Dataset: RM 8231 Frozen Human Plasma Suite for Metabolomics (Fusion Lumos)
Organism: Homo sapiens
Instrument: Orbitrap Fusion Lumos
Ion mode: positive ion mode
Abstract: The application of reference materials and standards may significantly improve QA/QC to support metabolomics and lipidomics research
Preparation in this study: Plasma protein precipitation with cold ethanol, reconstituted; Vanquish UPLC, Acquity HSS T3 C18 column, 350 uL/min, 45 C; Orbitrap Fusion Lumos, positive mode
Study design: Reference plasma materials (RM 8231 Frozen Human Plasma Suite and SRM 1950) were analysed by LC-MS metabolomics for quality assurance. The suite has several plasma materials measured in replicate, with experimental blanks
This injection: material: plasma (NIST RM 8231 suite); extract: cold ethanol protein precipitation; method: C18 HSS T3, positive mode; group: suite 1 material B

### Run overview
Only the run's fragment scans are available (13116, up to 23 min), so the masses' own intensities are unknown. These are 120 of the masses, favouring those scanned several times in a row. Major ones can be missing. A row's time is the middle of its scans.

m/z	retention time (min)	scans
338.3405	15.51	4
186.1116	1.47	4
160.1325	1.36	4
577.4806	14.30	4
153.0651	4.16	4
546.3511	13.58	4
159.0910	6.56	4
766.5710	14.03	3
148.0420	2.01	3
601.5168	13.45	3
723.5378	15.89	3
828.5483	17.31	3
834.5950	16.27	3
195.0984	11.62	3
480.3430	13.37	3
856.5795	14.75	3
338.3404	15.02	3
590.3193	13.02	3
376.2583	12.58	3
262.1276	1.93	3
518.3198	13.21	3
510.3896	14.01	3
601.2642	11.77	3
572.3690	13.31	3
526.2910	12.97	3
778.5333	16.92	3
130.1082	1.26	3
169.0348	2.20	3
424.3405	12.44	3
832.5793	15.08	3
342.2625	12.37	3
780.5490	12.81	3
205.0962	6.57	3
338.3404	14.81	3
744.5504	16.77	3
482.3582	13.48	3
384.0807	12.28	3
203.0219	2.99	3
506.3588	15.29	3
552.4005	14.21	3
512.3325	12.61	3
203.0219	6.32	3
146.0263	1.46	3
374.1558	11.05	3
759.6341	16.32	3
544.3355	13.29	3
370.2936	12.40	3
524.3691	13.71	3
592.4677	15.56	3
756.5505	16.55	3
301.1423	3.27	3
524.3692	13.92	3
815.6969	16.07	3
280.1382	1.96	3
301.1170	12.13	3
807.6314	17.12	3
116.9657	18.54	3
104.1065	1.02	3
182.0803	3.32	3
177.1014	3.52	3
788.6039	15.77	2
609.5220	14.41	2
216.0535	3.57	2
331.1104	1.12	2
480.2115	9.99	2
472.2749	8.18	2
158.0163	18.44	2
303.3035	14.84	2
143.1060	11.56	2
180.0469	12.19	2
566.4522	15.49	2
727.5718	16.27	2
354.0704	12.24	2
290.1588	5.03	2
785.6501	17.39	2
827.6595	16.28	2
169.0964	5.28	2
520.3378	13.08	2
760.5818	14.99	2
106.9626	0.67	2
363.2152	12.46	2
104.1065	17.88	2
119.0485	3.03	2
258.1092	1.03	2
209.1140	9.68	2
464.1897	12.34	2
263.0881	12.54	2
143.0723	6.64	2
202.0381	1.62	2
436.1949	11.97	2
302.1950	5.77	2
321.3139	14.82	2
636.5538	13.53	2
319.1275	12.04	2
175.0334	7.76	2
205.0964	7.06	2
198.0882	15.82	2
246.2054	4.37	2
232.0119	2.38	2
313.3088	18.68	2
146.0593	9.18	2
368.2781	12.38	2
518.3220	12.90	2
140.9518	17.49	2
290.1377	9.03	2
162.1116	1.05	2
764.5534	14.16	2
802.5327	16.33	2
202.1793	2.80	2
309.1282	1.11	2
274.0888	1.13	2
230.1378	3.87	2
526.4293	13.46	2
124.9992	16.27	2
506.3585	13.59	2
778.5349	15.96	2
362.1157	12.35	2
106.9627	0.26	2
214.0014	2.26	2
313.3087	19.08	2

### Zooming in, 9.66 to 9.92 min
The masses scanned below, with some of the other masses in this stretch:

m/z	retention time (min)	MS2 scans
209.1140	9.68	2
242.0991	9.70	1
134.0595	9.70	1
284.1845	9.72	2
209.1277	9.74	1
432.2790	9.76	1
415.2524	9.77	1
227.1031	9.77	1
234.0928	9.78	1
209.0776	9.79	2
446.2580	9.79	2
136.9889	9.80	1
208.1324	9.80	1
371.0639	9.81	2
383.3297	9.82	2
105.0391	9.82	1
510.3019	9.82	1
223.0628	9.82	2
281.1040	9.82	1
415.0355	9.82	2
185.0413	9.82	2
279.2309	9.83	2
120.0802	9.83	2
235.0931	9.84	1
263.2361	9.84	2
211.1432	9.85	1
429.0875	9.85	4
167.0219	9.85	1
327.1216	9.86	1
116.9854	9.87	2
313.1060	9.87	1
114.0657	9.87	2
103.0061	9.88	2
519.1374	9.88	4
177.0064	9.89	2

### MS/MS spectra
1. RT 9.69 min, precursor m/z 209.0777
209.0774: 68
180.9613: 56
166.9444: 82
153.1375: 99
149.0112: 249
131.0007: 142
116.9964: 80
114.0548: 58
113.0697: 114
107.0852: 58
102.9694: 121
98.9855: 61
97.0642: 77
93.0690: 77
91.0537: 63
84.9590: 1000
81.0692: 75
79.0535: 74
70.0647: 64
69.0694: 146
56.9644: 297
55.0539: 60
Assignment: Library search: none. Formula: undetermined. Fragments with one fitting formula: 113.0697 C5H9N2O+, 107.0852 C8H11+, 97.0642 C6H9O+, 93.0690 C7H9+, 81.0692 C6H9+, 79.0535 C6H7+, 70.0647 C4H8N+, 69.0694 C5H9+, 55.0539 C4H7+.

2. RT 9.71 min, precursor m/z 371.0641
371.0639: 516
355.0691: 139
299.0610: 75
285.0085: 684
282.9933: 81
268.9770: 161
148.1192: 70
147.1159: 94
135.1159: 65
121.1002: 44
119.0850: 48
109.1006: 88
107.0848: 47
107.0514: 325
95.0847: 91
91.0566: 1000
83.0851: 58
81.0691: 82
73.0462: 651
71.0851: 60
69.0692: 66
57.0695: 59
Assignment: Likely siloxane background ion.

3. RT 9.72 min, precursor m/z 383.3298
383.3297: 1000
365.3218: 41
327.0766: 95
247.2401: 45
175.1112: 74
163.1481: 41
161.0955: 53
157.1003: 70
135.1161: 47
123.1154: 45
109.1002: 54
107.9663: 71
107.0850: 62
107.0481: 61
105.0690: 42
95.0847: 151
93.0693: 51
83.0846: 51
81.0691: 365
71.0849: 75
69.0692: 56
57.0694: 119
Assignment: [M+H]+ of C27H42O; a weak lead is 3,5-cholestadien-7-one, CC(C)CCCC(C)C1CCC2C3C(=O)C=C4C=CCCC4(C)C3CCC12C or something close to it. Class: Steroids and steroid derivatives.
Fragment ions:
  57.0694 C4H9+
  69.0692 C5H9+
  71.0849 C5H11+
  81.0691 C6H9+
  83.0846 C6H11+
  93.0693 C7H9+
  95.0847 C7H11+
  105.0690 C8H9+
  107.0481 C7H7O+
  107.0850 C8H11+
  109.1002 C8H13+
  123.1154 C9H15+
  135.1161 C10H15+
  157.1003 C12H13+
  161.0955 C11H13O+
  175.1112 C12H15O+
  247.2401 C18H31+
  383.3297 C27H43O+ precursor
Candidates for C27H42O [M+H]+, with the chance of each:
  3,5-cholestadien-7-one, CC(C)CCCC(C)C1CCC2C3C(=O)C=C4C=CCCC4(C)C3CCC12C: 0.41
  CC(C)CCCC(C)C1CCC2C3=CC=C4CC(=O)CCC4(C)C3CCC21C: 0.20
  CC(C)CCCC(C)C1CCC2C3=CC(=O)C4CC=CCC4(C)C3CCC21C: 0.06
  none of these: 0.33

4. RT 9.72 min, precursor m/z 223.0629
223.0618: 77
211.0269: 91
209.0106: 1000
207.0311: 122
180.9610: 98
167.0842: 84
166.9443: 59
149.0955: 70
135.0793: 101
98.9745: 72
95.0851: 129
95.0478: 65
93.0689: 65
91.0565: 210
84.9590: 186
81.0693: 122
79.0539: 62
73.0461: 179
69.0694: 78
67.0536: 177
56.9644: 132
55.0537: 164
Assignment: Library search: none. Formula: undetermined. Fragments with one fitting formula: 135.0793 C9H11O+, 95.0851 C7H11+, 93.0689 C7H9+, 81.0693 C6H9+, 79.0539 C6H7+, 69.0694 C5H9+, 67.0536 C5H7+, 55.0537 C4H7+.

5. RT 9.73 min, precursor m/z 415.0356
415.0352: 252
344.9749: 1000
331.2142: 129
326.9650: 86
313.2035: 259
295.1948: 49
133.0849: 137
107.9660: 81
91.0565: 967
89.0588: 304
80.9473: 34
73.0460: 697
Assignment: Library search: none. Formula: undetermined. Fragments with one fitting formula: 133.0849 C6H13O3+, 89.0588 C4H9O2+. Often a marker: 89.0588 (polyethylene glycol unit); isomers are possible.

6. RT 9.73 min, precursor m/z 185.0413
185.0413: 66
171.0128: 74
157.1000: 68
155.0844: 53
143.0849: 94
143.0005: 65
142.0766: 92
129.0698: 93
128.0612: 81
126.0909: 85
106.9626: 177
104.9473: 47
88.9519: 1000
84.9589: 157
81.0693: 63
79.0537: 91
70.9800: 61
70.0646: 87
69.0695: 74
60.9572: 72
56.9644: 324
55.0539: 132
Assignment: Ion formula probably C6H10NaO5+. The call may need more than this one scan. Much of the strong signal is not assigned to this ion.

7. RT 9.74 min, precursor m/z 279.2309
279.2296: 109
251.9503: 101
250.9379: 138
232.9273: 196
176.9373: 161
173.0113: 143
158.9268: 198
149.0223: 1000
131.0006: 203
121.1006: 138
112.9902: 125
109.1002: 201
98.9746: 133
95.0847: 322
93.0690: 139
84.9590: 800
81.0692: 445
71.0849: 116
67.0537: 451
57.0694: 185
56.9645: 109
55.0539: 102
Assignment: Ion formula probably C18H31O2+. Much of the strong signal is not assigned to this ion.

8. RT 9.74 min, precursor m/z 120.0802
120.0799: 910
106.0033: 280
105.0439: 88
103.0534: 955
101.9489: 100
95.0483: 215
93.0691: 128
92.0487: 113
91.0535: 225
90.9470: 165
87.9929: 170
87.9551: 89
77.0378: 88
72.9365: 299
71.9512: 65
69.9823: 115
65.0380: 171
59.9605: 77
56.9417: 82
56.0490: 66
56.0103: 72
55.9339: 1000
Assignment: The ion is C8H10N+.

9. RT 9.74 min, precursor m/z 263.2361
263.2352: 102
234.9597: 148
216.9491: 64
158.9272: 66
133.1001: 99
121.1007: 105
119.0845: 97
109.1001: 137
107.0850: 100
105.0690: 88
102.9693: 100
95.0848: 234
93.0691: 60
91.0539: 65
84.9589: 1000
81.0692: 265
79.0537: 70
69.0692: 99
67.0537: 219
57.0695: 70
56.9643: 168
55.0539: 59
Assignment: The ion is C18H31O+. Much of the strong signal is not assigned to this ion.

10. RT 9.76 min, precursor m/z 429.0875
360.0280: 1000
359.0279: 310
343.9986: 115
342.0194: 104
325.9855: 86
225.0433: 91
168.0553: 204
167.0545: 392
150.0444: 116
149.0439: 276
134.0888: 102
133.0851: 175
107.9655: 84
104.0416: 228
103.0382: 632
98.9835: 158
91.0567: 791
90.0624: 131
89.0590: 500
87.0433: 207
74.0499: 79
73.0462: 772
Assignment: Likely siloxane background ion. A better scan would help confirm this.

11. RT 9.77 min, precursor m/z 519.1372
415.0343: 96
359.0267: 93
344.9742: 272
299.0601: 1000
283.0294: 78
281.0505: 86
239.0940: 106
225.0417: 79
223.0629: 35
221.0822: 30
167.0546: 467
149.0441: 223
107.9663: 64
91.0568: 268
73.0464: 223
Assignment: Likely siloxane background ion.

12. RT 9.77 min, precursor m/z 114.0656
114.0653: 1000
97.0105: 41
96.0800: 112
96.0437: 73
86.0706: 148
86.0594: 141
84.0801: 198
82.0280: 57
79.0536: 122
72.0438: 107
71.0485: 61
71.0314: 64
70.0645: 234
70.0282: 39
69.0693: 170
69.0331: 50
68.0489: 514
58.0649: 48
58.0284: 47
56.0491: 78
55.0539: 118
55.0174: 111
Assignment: Ion C4H8N3O+, likely [M+H]+ of C4H7N3O; structure open.

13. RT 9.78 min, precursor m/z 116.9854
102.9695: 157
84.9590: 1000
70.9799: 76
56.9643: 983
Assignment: Likely inorganic or metal-containing ion.

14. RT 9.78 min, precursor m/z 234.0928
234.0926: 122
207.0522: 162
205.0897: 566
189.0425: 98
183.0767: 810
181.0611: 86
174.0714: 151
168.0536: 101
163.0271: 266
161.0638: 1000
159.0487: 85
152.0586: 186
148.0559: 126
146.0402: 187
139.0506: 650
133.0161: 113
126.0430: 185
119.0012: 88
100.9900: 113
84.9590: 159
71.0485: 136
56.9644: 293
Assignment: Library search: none. Formula: undetermined. Neutral losses: C2H4O2 to 174.0714. Fragments with one fitting formula: 71.0485 C4H7O+.

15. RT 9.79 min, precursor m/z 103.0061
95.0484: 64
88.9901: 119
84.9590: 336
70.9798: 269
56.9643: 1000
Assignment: Likely inorganic or metal-containing ion.

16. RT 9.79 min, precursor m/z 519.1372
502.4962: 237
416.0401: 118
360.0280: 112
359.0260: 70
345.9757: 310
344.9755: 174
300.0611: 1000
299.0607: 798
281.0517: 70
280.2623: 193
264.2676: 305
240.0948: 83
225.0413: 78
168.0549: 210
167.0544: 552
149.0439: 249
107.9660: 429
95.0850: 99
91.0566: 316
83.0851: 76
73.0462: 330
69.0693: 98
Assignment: Likely siloxane background ion. A better scan would help confirm this.

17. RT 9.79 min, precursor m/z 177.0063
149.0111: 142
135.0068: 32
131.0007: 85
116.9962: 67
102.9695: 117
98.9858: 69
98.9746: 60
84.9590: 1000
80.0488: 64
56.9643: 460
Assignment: Probably not a sample metabolite as such: calcium adduct ion, CaC4H9O5+.

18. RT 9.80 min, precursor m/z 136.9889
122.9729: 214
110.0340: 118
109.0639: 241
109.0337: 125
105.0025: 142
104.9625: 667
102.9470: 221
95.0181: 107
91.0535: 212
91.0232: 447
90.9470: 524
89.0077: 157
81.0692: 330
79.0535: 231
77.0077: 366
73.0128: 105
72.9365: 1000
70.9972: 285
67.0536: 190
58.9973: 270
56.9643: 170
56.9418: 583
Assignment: Probably not a sample metabolite as such: iron adduct ion, FeC2H9O3+.

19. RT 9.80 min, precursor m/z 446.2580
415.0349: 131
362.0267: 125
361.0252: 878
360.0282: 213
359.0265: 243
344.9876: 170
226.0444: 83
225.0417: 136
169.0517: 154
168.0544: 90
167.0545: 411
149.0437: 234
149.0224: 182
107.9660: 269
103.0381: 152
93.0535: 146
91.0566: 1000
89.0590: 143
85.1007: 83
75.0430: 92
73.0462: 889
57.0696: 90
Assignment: Probably not a sample metabolite as such: magnesium adduct ion, MgC18H38N4O7+.

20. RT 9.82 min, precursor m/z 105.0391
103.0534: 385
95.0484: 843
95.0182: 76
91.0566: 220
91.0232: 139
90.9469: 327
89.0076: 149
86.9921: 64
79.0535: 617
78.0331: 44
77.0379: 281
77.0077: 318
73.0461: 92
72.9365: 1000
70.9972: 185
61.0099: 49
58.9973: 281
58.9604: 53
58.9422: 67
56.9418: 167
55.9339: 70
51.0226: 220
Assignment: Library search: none. Formula: undetermined. Neutral losses: C2H4 to 77.0077, C2H6O to 58.9973.

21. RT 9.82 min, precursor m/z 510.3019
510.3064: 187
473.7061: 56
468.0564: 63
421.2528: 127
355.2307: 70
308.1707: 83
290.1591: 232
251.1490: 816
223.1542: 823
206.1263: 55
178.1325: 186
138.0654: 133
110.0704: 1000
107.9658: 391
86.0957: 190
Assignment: [M+H]+ of C23H39N7O6; a weak lead is CC(C)CC(NC(=O)CNC(=O)C(CC(C)C)NC(=O)C(N)Cc1cnc[nH]1)C(=O)NC(C)C(=O)O or something close to it. Class: Polypeptides.
Fragment ions:
  86.0957 C5H12N+
  110.0704 C5H8N3+
  138.0654 C6H8N3O+
  178.1325 C10H16N3+
  223.1542 C11H19N4O+
  251.1490 C12H19N4O2+
  290.1591 C14H20N5O2+
  355.2307 C17H31N4O4+
  421.2528 C20H33N6O4+ (loss of C3H7NO2)
Candidates for C23H39N7O6 [M+H]+, with the chance of each:
  CC(C)CC(NC(=O)CNC(=O)C(CC(C)C)NC(=O)C(N)Cc1cnc[nH]1)C(=O)NC(C)C(=O)O: 0.32
  CCC(C)C(NC(=O)C(N)Cc1cnc[nH]1)C(=O)NCC(=O)NC(CC(C)C)C(=O)NC(C)C(=O)O (in silico): 0.03
  none of these: 0.65

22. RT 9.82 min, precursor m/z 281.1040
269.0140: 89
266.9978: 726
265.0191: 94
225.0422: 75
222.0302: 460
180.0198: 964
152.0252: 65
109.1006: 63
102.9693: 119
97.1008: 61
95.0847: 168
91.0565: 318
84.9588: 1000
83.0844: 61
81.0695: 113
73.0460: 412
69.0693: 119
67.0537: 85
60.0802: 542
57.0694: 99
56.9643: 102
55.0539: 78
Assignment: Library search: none. Formula: undetermined. Neutral losses: C3H9N to 222.0302. Fragments with one fitting formula: 109.1006 C8H13+, 97.1008 C7H13+, 95.0847 C7H11+, 83.0844 C6H11+, 81.0695 C6H9+, 69.0693 C5H9+, 67.0537 C5H7+, 60.0802 C3H10N+, 57.0694 C4H9+, 55.0539 C4H7+.

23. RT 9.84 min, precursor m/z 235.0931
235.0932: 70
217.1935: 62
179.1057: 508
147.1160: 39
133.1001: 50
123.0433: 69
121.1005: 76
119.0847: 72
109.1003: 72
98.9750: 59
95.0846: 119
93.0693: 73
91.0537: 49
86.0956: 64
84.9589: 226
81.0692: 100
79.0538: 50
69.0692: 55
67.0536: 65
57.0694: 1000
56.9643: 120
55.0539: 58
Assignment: Ion C11H16NaO4+, likely [M+Na]+ of C11H16O4; structure open.
Fragment ions:
  55.0539 C4H7+
  57.0694 C4H9+
  67.0536 C5H7+
  69.0692 C5H9+
  79.0538 C6H7+
  81.0692 C6H9+
  91.0537 C7H7+
  93.0693 C7H9+
  95.0846 C7H11+
  109.1003 C8H13+
  119.0847 C9H11+
  121.1005 C9H13+
  123.0433 C7H7O2+
  133.1001 C10H13+
  235.0932 C11H16NaO4+ precursor

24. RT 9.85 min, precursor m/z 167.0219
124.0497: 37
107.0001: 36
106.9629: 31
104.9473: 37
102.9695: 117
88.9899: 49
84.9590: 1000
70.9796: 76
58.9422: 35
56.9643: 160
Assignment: Likely inorganic or metal-containing ion.

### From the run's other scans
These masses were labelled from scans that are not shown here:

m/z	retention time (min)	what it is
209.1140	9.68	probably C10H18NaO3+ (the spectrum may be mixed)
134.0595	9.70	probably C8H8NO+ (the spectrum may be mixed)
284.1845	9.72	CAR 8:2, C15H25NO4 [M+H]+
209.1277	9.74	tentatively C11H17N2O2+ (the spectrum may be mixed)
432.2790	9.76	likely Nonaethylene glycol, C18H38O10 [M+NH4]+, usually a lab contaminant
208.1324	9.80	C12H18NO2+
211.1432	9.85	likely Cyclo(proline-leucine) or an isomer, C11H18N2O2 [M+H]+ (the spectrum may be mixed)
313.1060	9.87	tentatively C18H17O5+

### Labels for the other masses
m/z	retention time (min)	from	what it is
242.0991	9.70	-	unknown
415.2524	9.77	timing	probably [M+H]+ of the molecule that gives 432.2790 (likely Nonaethylene glycol), usually a lab contaminant
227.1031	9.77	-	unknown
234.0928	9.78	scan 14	unknown
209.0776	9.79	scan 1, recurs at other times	unknown (perhaps background, or a peak's tail)
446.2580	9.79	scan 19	probably a magnesium adduct ion
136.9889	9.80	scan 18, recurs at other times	probably an iron adduct ion (perhaps background, or a peak's tail)
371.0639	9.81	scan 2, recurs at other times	probably a siloxane background ion (perhaps background, or a peak's tail)
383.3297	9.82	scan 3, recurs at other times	tentatively 3,5-cholestadien-7-one or an isomer, C27H42O [M+H]+ (perhaps background, or a peak's tail)
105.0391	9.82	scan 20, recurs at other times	unknown (perhaps background, or a peak's tail)
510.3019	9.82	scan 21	tentatively CC(C)CC(NC(=O)CNC(=O)C(CC(C)C)NC(=O)C(N)Cc1cnc[nH]1)C(=O)NC(C)C(=O)O or an isomer, C23H39N7O6 [M+H]+
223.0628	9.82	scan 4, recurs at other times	unknown (perhaps background, or a peak's tail)
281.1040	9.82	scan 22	unknown
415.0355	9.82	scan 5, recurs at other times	unknown (perhaps background, or a peak's tail)
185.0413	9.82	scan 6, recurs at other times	tentatively C6H10NaO5+ (the spectrum may be mixed) (perhaps background, or a peak's tail)
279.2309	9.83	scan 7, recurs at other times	tentatively C18H31O2+ (the spectrum may be mixed) (perhaps background, or a peak's tail)
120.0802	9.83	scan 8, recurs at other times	probably C8H10N+ (perhaps background, or a peak's tail)
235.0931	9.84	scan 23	probably C11H16O4 [M+Na]+
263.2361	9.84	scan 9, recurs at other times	probably C18H31O+ (the spectrum may be mixed) (perhaps background, or a peak's tail)
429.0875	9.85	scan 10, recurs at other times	probably a siloxane background ion (perhaps background, or a peak's tail)
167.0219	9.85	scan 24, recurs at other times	probably an inorganic or metal-containing ion (perhaps background, or a peak's tail)
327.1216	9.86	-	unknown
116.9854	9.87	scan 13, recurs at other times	probably an inorganic or metal-containing ion (perhaps background, or a peak's tail)
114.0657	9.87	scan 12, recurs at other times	probably C4H7N3O [M+H]+ (perhaps background, or a peak's tail)
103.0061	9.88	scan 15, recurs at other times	probably an inorganic or metal-containing ion (perhaps background, or a peak's tail)
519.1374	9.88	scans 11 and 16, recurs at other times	probably a siloxane background ion (perhaps background, or a peak's tail)
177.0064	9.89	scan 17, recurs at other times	probably a calcium adduct ion (perhaps background, or a peak's tail)

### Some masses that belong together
- At 9.76 min, 2 masses probably come from one molecule, likely Nonaethylene glycol (C18H38O10), usually a lab contaminant: 432.2790 [M+NH4]+ and 415.2524 [M+H]+.